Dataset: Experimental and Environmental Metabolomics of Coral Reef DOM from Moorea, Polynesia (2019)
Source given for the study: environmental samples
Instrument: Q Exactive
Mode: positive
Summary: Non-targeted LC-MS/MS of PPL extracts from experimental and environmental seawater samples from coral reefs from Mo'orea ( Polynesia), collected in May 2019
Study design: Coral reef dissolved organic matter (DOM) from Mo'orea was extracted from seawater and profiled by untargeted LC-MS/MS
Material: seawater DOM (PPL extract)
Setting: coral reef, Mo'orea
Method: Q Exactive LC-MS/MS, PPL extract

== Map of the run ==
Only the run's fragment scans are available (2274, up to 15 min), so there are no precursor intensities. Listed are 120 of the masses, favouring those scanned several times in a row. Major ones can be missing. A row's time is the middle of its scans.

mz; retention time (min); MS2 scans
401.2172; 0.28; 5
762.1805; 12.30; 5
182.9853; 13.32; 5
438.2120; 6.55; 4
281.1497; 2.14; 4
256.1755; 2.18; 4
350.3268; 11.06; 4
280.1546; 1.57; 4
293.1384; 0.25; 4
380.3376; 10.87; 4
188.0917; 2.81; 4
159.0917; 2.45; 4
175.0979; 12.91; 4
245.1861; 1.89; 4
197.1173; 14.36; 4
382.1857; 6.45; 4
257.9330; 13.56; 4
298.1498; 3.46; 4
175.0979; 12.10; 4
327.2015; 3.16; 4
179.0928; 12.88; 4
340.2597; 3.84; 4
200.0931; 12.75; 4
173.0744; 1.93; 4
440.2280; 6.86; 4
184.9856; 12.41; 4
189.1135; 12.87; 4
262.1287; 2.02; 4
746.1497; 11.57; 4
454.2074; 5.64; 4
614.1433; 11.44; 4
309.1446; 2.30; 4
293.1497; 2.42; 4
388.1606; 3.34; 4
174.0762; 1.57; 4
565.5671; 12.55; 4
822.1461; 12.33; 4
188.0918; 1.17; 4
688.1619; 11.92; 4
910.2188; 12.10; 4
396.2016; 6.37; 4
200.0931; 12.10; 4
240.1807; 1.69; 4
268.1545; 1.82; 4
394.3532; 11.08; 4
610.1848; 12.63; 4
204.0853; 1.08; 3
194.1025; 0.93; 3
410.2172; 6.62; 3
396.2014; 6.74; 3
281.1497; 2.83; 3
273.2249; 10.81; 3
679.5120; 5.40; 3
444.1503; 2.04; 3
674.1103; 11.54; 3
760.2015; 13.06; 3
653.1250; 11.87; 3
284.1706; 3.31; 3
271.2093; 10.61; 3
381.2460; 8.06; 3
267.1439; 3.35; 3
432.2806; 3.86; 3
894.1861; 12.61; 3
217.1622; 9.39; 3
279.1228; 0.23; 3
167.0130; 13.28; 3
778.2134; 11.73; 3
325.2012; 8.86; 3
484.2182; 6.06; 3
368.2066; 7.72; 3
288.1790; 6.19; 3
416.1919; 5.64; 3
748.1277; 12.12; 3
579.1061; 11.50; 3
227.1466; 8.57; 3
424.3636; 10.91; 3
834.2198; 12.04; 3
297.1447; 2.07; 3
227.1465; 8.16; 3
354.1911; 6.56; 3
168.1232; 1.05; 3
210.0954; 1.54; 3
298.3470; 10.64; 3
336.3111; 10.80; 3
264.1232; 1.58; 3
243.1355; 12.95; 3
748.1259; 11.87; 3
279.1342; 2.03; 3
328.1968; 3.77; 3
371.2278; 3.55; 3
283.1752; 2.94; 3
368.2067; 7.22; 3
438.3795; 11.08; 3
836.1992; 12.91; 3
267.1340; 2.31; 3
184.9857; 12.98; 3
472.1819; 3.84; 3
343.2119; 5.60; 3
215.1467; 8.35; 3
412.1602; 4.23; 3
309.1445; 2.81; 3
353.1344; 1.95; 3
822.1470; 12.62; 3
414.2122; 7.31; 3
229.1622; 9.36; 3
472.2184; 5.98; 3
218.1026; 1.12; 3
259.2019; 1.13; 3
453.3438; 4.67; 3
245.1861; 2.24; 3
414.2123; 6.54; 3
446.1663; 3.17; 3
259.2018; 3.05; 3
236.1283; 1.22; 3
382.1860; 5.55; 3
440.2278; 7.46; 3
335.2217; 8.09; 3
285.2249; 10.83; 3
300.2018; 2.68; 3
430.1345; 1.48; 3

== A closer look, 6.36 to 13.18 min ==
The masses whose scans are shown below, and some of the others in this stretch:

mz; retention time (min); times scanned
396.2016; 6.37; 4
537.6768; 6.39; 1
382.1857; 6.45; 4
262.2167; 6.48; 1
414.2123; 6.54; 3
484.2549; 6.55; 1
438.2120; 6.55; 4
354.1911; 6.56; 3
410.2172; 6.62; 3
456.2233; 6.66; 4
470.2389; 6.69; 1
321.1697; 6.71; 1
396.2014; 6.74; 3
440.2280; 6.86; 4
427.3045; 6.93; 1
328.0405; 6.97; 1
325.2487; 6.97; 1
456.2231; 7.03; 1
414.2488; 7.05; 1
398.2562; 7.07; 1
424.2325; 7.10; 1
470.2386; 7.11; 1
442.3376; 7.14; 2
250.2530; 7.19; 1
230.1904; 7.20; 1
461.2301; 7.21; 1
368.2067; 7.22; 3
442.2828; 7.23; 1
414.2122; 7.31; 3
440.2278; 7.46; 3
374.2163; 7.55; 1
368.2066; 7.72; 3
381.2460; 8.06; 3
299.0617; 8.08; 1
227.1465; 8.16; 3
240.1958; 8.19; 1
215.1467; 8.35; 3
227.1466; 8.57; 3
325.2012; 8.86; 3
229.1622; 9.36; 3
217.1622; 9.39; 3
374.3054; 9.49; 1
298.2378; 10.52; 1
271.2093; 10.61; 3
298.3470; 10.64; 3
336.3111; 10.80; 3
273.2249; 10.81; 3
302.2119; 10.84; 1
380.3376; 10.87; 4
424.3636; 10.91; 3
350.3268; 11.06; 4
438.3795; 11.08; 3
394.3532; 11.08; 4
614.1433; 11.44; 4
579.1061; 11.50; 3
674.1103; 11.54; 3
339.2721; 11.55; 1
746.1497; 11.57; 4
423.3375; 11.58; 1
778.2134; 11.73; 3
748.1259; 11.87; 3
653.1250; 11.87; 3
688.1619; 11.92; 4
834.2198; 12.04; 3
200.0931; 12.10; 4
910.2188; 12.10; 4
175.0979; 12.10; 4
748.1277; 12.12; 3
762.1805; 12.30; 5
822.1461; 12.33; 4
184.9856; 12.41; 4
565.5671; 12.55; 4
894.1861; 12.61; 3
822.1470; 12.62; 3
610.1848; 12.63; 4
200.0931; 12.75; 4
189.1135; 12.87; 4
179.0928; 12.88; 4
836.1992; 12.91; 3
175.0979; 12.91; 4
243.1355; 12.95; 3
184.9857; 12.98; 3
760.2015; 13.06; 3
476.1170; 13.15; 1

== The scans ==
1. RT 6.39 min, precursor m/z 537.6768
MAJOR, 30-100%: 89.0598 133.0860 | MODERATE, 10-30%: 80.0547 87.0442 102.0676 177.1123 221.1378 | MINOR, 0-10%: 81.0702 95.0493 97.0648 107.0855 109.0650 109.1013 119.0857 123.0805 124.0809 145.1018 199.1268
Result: Fragments with one fitting formula: 145.1018 C11H13+, 133.0860 C6H13O3+, 123.0805 C8H11O+, 119.0857 C9H11+, 109.1013 C8H13+, 109.0650 C7H9O+, 107.0855 C8H11+, 97.0648 C6H9O+, 95.0493 C6H7O+, 89.0598 C4H9O2+, 87.0442 C4H7O2+, 81.0702 C6H9+.

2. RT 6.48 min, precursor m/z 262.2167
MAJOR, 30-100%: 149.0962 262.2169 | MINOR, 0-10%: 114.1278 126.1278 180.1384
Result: Ion formula C17H28NO+; adduct and structure open. (p = 1.00).
Peak formulas, by exact mass: 262.2169 = precursor; 180.1384 = C11H18NO+ (C6H10 lost); 149.0962 = C10H13O+; 126.1278 = C8H16N+; 114.1278 = C7H16N+

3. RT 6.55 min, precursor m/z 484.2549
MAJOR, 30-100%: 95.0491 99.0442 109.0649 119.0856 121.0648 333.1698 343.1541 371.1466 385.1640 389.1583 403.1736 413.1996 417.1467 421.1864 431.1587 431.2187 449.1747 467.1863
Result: Tentative composition C24H38NO9+. (p = 0.56).
Peak formulas, by exact mass: 421.1864 = C22H29O8+; 389.1583 = C21H25O7+; 385.1640 = C22H25O6+; 333.1698 = C19H25O5+; 121.0648 = C8H9O+; 119.0856 = C9H11+; 109.0649 = C7H9O+; 99.0442 = C5H7O2+; 95.0491 = C6H7O+

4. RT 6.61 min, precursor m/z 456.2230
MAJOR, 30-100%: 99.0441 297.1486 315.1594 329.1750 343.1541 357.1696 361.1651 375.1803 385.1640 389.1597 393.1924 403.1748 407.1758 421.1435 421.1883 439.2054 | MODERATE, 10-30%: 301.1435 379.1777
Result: Ion C22H34NO9+, likely [M+NH4]+ of C22H30O9; structure open. (p = 0.98).
Peak formulas, by exact mass: 403.1748 = C22H27O7+ (2 H2O + NH3 lost); 393.1924 = C21H29O7+ (CH5NO2 lost); 389.1597 = C21H25O7+; 385.1640 = C22H25O6+; 375.1803 = C21H27O6+; 361.1651 = C20H25O6+; 357.1696 = C21H25O5+; 343.1541 = C20H23O5+; 329.1750 = C20H25O4+; 315.1594 = C19H23O4+; 297.1486 = C19H21O3+; 99.0441 = C5H7O2+

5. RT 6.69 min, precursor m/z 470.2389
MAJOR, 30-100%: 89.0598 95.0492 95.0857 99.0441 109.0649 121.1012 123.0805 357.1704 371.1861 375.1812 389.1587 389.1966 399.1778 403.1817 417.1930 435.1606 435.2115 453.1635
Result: Ion C23H36NO9+, likely [M+NH4]+ of C23H32O9; structure open. (p = 0.97).
Peak formulas, by exact mass: 389.1966 = C22H29O6+; 389.1587 = C21H25O7+; 375.1812 = C21H27O6+; 371.1861 = C22H27O5+; 357.1704 = C21H25O5+; 123.0805 = C8H11O+; 121.1012 = C9H13+; 109.0649 = C7H9O+; 99.0441 = C5H7O2+; 95.0857 = C7H11+; 95.0492 = C6H7O+; 89.0598 = C4H9O2+

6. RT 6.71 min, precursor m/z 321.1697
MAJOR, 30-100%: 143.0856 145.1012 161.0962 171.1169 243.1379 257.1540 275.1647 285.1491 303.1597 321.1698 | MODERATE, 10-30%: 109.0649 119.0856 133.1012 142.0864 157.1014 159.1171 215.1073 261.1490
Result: Ion C18H25O5+, likely [M+H]+ of C18H24O5; structure open. (p = 0.89).
Peak formulas, by exact mass: 321.1698 = precursor; 303.1597 = C18H23O4+ (H2O lost); 285.1491 = C18H21O3+ (2 H2O lost); 275.1647 = C17H23O3+ (CH2O2 lost); 261.1490 = C16H21O3+ (C2H4O2 lost); 257.1540 = C17H21O2+ (CH2O2 + H2O lost); 243.1379 = C16H19O2+ (C2H6O3 lost); 215.1073 = C14H15O2+; 171.1169 = C13H15+; 161.0962 = C11H13O+; 159.1171 = C12H15+; 157.1014 = C12H13+; 145.1012 = C11H13+; 143.0856 = C11H11+; 133.1012 = C10H13+; 119.0856 = C9H11+; 109.0649 = C7H9O+

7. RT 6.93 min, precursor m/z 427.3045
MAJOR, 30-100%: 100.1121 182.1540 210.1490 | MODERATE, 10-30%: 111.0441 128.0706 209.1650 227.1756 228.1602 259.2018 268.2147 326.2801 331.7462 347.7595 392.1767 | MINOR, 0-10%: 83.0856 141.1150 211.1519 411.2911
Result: Fragments with one fitting formula: 128.0706 C6H10NO2+, 111.0441 C6H7O2+, 100.1121 C6H14N+, 83.0856 C6H11+.

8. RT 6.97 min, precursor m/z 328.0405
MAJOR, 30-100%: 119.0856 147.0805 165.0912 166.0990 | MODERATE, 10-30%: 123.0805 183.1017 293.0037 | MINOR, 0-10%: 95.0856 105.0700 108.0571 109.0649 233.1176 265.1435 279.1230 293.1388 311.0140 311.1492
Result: Mass differences fit H2O + NH3 to 293.0037. Fragments with one fitting formula: 123.0805 C8H11O+, 119.0856 C9H11+, 109.0649 C7H9O+, 105.0700 C8H9+. Ranked ion formulas (unconfirmed): C14H15ClNO4S+, score 0.35.

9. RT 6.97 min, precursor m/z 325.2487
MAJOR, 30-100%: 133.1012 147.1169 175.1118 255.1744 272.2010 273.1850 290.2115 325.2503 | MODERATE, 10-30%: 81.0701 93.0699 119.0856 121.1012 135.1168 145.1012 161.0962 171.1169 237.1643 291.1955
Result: Ion C18H33N2O3+, likely [M+H]+ of C18H32N2O3; structure open. A better scan would help confirm this. (p = 0.81).
Peak formulas, by exact mass: 325.2503 = precursor; 290.2115 = C18H28NO2+ (H2O + NH3 lost); 272.2010 = C18H26NO+ (2 H2O + NH3 lost); 175.1118 = C12H15O+; 171.1169 = C13H15+; 161.0962 = C11H13O+; 147.1169 = C11H15+; 145.1012 = C11H13+; 135.1168 = C10H15+; 133.1012 = C10H13+; 121.1012 = C9H13+; 119.0856 = C9H11+; 93.0699 = C7H9+; 81.0701 = C6H9+

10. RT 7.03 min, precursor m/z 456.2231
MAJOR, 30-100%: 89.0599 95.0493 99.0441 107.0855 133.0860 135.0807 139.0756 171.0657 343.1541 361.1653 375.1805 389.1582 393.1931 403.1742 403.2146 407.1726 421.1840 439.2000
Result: Ion C22H34NO9+, likely [M+NH4]+ of C22H30O9; structure open. (p = 0.94).
Peak formulas, by exact mass: 403.1742 = C22H27O7+ (2 H2O + NH3 lost); 389.1582 = C21H25O7+; 375.1805 = C21H27O6+; 361.1653 = C20H25O6+; 343.1541 = C20H23O5+; 171.0657 = C8H11O4+; 139.0756 = C8H11O2+; 135.0807 = C9H11O+; 133.0860 = C6H13O3+; 107.0855 = C8H11+; 99.0441 = C5H7O2+; 95.0493 = C6H7O+; 89.0599 = C4H9O2+

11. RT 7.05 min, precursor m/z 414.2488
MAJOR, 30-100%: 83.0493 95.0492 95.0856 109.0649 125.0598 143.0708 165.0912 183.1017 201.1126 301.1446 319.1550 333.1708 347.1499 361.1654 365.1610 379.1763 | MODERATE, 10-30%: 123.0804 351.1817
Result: Ion C21H36NO7+, likely [M+H]+ of C21H35NO7; structure open. (p = 0.85).
Peak formulas, by exact mass: 351.1817 = C19H27O6+; 333.1708 = C19H25O5+; 319.1550 = C18H23O5+; 301.1446 = C18H21O4+; 201.1126 = C10H17O4+; 183.1017 = C10H15O3+; 165.0912 = C10H13O2+; 143.0708 = C7H11O3+; 125.0598 = C7H9O2+; 123.0804 = C8H11O+; 109.0649 = C7H9O+; 95.0856 = C7H11+; 95.0492 = C6H7O+; 83.0493 = C5H7O+

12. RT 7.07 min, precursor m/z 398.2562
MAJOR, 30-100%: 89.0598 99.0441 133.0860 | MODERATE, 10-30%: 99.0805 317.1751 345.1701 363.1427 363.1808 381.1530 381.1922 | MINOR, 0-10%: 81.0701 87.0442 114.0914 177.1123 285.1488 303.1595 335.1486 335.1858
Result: Fragments with one fitting formula: 133.0860 C6H13O3+, 114.0914 C6H12NO+, 99.0805 C6H11O+, 99.0441 C5H7O2+, 89.0598 C4H9O2+, 87.0442 C4H7O2+, 81.0701 C6H9+.

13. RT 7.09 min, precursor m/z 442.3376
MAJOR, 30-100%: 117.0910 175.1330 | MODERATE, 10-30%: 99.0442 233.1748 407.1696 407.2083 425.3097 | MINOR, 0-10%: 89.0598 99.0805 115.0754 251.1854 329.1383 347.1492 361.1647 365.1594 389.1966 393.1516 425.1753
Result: [M+NH4]+ of C21H44O8; a weak lead is PPG (7), CC(O)COC(C)COC(C)COC(C)COC(C)COC(C)COC(C)CO or something close to it. A better scan would help confirm this. (p = 0.53).
Peak formulas, by exact mass: 425.3097 = C21H45O8+ (NH3 lost); 251.1854 = C12H27O5+; 233.1748 = C12H25O4+; 175.1330 = C9H19O3+; 117.0910 = C6H13O2+; 115.0754 = C6H11O2+; 99.0805 = C6H11O+; 99.0442 = C5H7O2+; 89.0598 = C4H9O2+
Candidates for C21H44O8 [M+NH4]+, with the chance of each: PPG (7), CC(O)COC(C)COC(C)COC(C)COC(C)COC(C)COC(C)CO (7%); OCCCOCCCOCCCOCCCOCCCOCCCOCCCO (3%); not listed (90%)

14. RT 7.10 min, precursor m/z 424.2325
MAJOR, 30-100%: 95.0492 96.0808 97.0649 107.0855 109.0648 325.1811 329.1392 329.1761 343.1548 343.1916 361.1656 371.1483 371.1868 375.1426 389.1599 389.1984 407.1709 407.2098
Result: Ion formula C22H34NO7+; adduct and structure open. (p = 0.99).
Peak formulas, by exact mass: 371.1868 = C22H27O5+ (2 H2O + NH3 lost); 361.1656 = C20H25O6+; 343.1916 = C21H27O4+; 343.1548 = C20H23O5+; 329.1761 = C20H25O4+; 329.1392 = C19H21O5+; 325.1811 = C21H25O3+; 109.0648 = C7H9O+; 107.0855 = C8H11+; 97.0649 = C6H9O+; 95.0492 = C6H7O+

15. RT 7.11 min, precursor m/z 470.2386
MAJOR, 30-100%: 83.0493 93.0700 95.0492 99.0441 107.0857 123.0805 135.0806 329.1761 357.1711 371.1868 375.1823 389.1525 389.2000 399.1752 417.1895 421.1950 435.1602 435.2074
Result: Ion C23H36NO9+, likely [M+NH4]+ of C23H32O9; structure open. (p = 0.96).
Peak formulas, by exact mass: 417.1895 = C23H29O7+ (2 H2O + NH3 lost); 371.1868 = C22H27O5+; 357.1711 = C21H25O5+; 329.1761 = C20H25O4+; 135.0806 = C9H11O+; 123.0805 = C8H11O+; 107.0857 = C8H11+; 99.0441 = C5H7O2+; 95.0492 = C6H7O+; 93.0700 = C7H9+; 83.0493 = C5H7O+

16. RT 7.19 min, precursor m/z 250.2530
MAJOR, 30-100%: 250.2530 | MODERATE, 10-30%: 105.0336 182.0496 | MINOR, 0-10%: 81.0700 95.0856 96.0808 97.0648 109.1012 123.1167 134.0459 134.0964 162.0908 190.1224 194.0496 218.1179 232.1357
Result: Tentative composition C17H32N+. A better scan would help confirm this.

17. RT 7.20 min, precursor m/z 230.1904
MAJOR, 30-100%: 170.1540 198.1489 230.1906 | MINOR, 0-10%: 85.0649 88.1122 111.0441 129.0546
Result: Not annotated.

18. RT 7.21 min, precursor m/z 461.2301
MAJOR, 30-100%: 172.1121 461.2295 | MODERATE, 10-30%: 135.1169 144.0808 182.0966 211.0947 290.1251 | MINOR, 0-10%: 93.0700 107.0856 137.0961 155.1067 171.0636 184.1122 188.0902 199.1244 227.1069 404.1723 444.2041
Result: Mass differences fit NH3 to 444.2041. Fragments with one fitting formula: 172.1121 C12H14N+, 155.1067 C9H15O2+, 144.0808 C10H10N+, 137.0961 C9H13O+, 135.1169 C10H15+, 107.0856 C8H11+, 93.0700 C7H9+.

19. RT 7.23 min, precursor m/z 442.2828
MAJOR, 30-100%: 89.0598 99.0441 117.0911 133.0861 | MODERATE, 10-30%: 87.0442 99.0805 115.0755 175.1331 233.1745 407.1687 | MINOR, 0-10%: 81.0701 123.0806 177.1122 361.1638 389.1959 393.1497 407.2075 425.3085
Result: Fragments with one fitting formula: 133.0861 C6H13O3+, 123.0806 C8H11O+, 117.0911 C6H13O2+, 115.0755 C6H11O2+, 99.0805 C6H11O+, 99.0441 C5H7O2+, 89.0598 C4H9O2+, 87.0442 C4H7O2+, 81.0701 C6H9+.

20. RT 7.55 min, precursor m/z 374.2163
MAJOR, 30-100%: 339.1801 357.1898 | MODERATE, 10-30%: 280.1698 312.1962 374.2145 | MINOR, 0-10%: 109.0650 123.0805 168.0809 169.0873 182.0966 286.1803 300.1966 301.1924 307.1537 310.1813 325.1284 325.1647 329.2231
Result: Mass differences fit NH3 to 357.1898, H2O + NH3 to 339.1801. Fragments with one fitting formula: 123.0805 C8H11O+. Ranked ion formulas (unconfirmed): C18H32NO7+, score 0.29.

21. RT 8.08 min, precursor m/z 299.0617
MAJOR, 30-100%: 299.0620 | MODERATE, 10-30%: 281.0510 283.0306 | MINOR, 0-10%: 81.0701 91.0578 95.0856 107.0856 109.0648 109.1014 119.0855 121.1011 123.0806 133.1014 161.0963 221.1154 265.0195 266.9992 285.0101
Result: Reads as metal adduct ion. (p = 0.75)

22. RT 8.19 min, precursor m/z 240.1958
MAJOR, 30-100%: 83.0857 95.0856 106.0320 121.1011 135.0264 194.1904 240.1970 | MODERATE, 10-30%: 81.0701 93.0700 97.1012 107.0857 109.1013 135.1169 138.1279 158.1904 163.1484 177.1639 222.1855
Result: Ion formula C14H26NO2+; adduct and structure open. (p = 1.00).
Peak formulas, by exact mass: 240.1970 = precursor; 222.1855 = C14H24NO+ (H2O lost); 194.1904 = C13H24N+ (CH2O2 lost); 177.1639 = C13H21+ (CH5NO2 lost); 163.1484 = C12H19+ (C2H7NO2 lost); 158.1904 = C10H24N+ (C4H2O2 lost); 138.1279 = C9H16N+; 135.1169 = C10H15+; 121.1011 = C9H13+; 109.1013 = C8H13+; 107.0857 = C8H11+; 97.1012 = C7H13+; 95.0856 = C7H11+; 93.0700 = C7H9+; 83.0857 = C6H11+; 81.0701 = C6H9+
Candidates, with the chance of each: 14-amino-14-oxotetradecanoic acid, NC(=O)CCCCCCCCCCCCC(=O)O as [M+H-H2O]+ (in silico) (11%); azacyclopentadecane-2,15-dione, O=C1CCCCCCCCCCCCC(=O)N1 as [M+H]+ (9%); 13-cyanotridecanoic acid, N#CCCCCCCCCCCCCC(=O)O as [M+H]+ (5%); not listed (75%)

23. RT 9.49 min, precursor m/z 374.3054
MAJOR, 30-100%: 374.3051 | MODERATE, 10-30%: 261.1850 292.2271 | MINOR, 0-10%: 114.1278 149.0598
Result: Ion formula C24H40NO2+; adduct and structure open. (p = 0.99).
Peak formulas, by exact mass: 374.3051 = precursor; 292.2271 = C18H30NO2+ (C6H10 lost); 261.1850 = C17H25O2+; 149.0598 = C9H9O2+; 114.1278 = C7H16N+

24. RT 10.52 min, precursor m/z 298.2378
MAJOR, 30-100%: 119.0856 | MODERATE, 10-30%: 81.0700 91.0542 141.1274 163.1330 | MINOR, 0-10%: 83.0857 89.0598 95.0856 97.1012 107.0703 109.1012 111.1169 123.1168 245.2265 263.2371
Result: Ion C17H32NO3+, likely [M+NH4]+ of C17H28O3; structure open. (p = 0.96).
Peak formulas, by exact mass: 163.1330 = C8H19O3+; 141.1274 = C9H17O+; 123.1168 = C9H15+; 119.0856 = C9H11+; 111.1169 = C8H15+; 109.1012 = C8H13+; 107.0703 = C4H11O3+; 97.1012 = C7H13+; 95.0856 = C7H11+; 91.0542 = C7H7+; 83.0857 = C6H11+; 81.0700 = C6H9+

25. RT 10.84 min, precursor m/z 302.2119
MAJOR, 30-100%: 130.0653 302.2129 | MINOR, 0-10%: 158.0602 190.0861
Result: Ion C19H28NO2+, likely [M+H]+ of C19H27NO2; structure open. (p = 0.91). Class: Indoles and derivatives.
Peak formulas, by exact mass: 302.2129 = precursor; 190.0861 = C11H12NO2+; 158.0602 = C10H8NO+; 130.0653 = C9H8N+

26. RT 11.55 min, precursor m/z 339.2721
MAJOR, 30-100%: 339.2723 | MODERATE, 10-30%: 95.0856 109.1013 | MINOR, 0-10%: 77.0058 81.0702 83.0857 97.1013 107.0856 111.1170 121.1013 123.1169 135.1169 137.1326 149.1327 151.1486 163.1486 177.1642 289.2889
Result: Formula only (level 4): ion C21H39OS+; adduct uncertain.
Peak formulas, by exact mass: 339.2723 = precursor; 289.2889 = C21H37+ (H2OS lost); 177.1642 = C13H21+; 163.1486 = C12H19+; 151.1486 = C11H19+; 149.1327 = C11H17+; 137.1326 = C10H17+; 135.1169 = C10H15+; 123.1169 = C9H15+; 121.1013 = C9H13+; 111.1170 = C8H15+; 109.1013 = C8H13+; 107.0856 = C8H11+; 97.1013 = C7H13+; 95.0856 = C7H11+; 83.0857 = C6H11+; 81.0702 = C6H9+; 77.0058 = C2H5OS+

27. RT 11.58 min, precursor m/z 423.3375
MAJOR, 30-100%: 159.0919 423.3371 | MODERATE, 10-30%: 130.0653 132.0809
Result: Ion formula C28H43N2O+; adduct and structure open. (p = 0.96). Class: Indoles and derivatives.
Peak formulas, by exact mass: 423.3371 = precursor; 159.0919 = C10H11N2+; 132.0809 = C9H10N+; 130.0653 = C9H8N+

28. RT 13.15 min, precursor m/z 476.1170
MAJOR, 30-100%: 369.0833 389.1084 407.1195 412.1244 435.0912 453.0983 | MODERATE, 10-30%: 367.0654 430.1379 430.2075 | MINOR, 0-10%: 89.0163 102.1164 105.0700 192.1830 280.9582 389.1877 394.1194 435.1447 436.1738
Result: Ranked ion formulas (unconfirmed): C20H23NNaO11+, score 0.66. The first would be C20H23NO11 as [M+Na]+. Assuming C20H23NNaO11+: fragments: 412.1244 C18H22NO10+, 389.1084 C16H21O11+, 369.0833 C16H17O10+, 105.0700 C8H9+.

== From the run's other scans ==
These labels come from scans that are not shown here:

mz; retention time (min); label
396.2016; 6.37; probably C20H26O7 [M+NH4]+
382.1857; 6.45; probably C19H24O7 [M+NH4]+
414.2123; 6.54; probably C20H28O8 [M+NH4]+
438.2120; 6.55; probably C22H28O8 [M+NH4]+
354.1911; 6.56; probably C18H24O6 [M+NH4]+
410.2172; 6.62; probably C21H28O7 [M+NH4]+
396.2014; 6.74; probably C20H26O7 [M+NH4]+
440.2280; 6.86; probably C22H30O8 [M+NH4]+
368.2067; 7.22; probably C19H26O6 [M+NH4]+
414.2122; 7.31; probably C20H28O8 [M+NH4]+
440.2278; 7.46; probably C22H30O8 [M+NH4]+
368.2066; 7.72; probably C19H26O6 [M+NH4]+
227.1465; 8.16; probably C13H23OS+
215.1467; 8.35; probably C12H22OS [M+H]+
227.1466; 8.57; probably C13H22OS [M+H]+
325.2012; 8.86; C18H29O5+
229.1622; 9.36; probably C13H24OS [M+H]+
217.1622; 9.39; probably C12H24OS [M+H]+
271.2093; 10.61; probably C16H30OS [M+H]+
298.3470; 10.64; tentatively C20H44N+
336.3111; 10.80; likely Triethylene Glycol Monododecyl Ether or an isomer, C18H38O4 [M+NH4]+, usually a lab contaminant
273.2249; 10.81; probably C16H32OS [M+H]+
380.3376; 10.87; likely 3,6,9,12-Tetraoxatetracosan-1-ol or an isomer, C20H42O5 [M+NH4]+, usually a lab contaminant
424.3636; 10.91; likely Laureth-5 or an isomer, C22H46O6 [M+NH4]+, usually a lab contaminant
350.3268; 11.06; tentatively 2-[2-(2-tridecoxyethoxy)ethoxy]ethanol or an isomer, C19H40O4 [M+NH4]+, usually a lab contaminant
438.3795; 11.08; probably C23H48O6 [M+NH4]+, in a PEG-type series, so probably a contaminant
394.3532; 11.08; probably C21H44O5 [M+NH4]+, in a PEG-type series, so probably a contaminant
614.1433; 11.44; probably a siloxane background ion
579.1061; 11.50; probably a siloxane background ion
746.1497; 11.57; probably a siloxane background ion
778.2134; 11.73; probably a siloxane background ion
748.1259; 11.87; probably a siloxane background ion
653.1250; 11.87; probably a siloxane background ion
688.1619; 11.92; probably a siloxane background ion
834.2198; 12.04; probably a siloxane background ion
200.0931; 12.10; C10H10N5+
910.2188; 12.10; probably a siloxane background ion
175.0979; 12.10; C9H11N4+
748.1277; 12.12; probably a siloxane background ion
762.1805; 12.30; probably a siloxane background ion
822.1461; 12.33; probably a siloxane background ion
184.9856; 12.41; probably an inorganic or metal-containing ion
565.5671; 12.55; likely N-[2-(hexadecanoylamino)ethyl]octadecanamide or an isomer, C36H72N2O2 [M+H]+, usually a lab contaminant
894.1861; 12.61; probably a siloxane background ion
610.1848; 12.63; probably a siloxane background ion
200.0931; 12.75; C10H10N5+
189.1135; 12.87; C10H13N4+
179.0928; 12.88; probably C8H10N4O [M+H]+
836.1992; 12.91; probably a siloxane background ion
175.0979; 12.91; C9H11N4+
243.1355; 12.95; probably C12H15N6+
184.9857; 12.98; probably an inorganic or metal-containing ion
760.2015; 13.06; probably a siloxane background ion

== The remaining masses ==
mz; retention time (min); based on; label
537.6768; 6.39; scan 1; unknown
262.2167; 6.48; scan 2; C17H28NO+
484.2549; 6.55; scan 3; tentatively C24H38NO9+
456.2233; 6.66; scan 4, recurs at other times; probably C22H30O9 [M+NH4]+ (perhaps background, or a peak's tail)
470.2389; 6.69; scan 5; probably C23H32O9 [M+NH4]+
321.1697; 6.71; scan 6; probably C18H24O5 [M+H]+
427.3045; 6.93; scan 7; unknown
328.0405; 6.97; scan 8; unknown
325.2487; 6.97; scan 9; probably C18H32N2O3 [M+H]+
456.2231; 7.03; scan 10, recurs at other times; probably C22H30O9 [M+NH4]+ (perhaps background, or a peak's tail)
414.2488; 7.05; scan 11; probably C21H35NO7 [M+H]+
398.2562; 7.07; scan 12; unknown
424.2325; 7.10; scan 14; C22H34NO7+
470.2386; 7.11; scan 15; probably C23H32O9 [M+NH4]+
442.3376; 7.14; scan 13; tentatively PPG (7) or an isomer, C21H44O8 [M+NH4]+, usually a lab contaminant
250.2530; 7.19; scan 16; tentatively C17H32N+
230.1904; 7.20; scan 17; unknown
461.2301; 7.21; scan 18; unknown
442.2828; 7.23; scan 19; unknown
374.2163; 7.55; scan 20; unknown
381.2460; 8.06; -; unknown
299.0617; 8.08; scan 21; probably a metal adduct ion
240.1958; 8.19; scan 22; C14H26NO2+
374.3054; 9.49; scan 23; C24H40NO2+
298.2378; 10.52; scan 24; probably C17H28O3 [M+NH4]+
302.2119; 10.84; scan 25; probably C19H27NO2 [M+H]+
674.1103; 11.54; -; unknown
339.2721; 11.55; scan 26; C21H39OS+
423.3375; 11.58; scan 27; C28H43N2O+
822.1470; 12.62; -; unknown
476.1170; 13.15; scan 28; unknown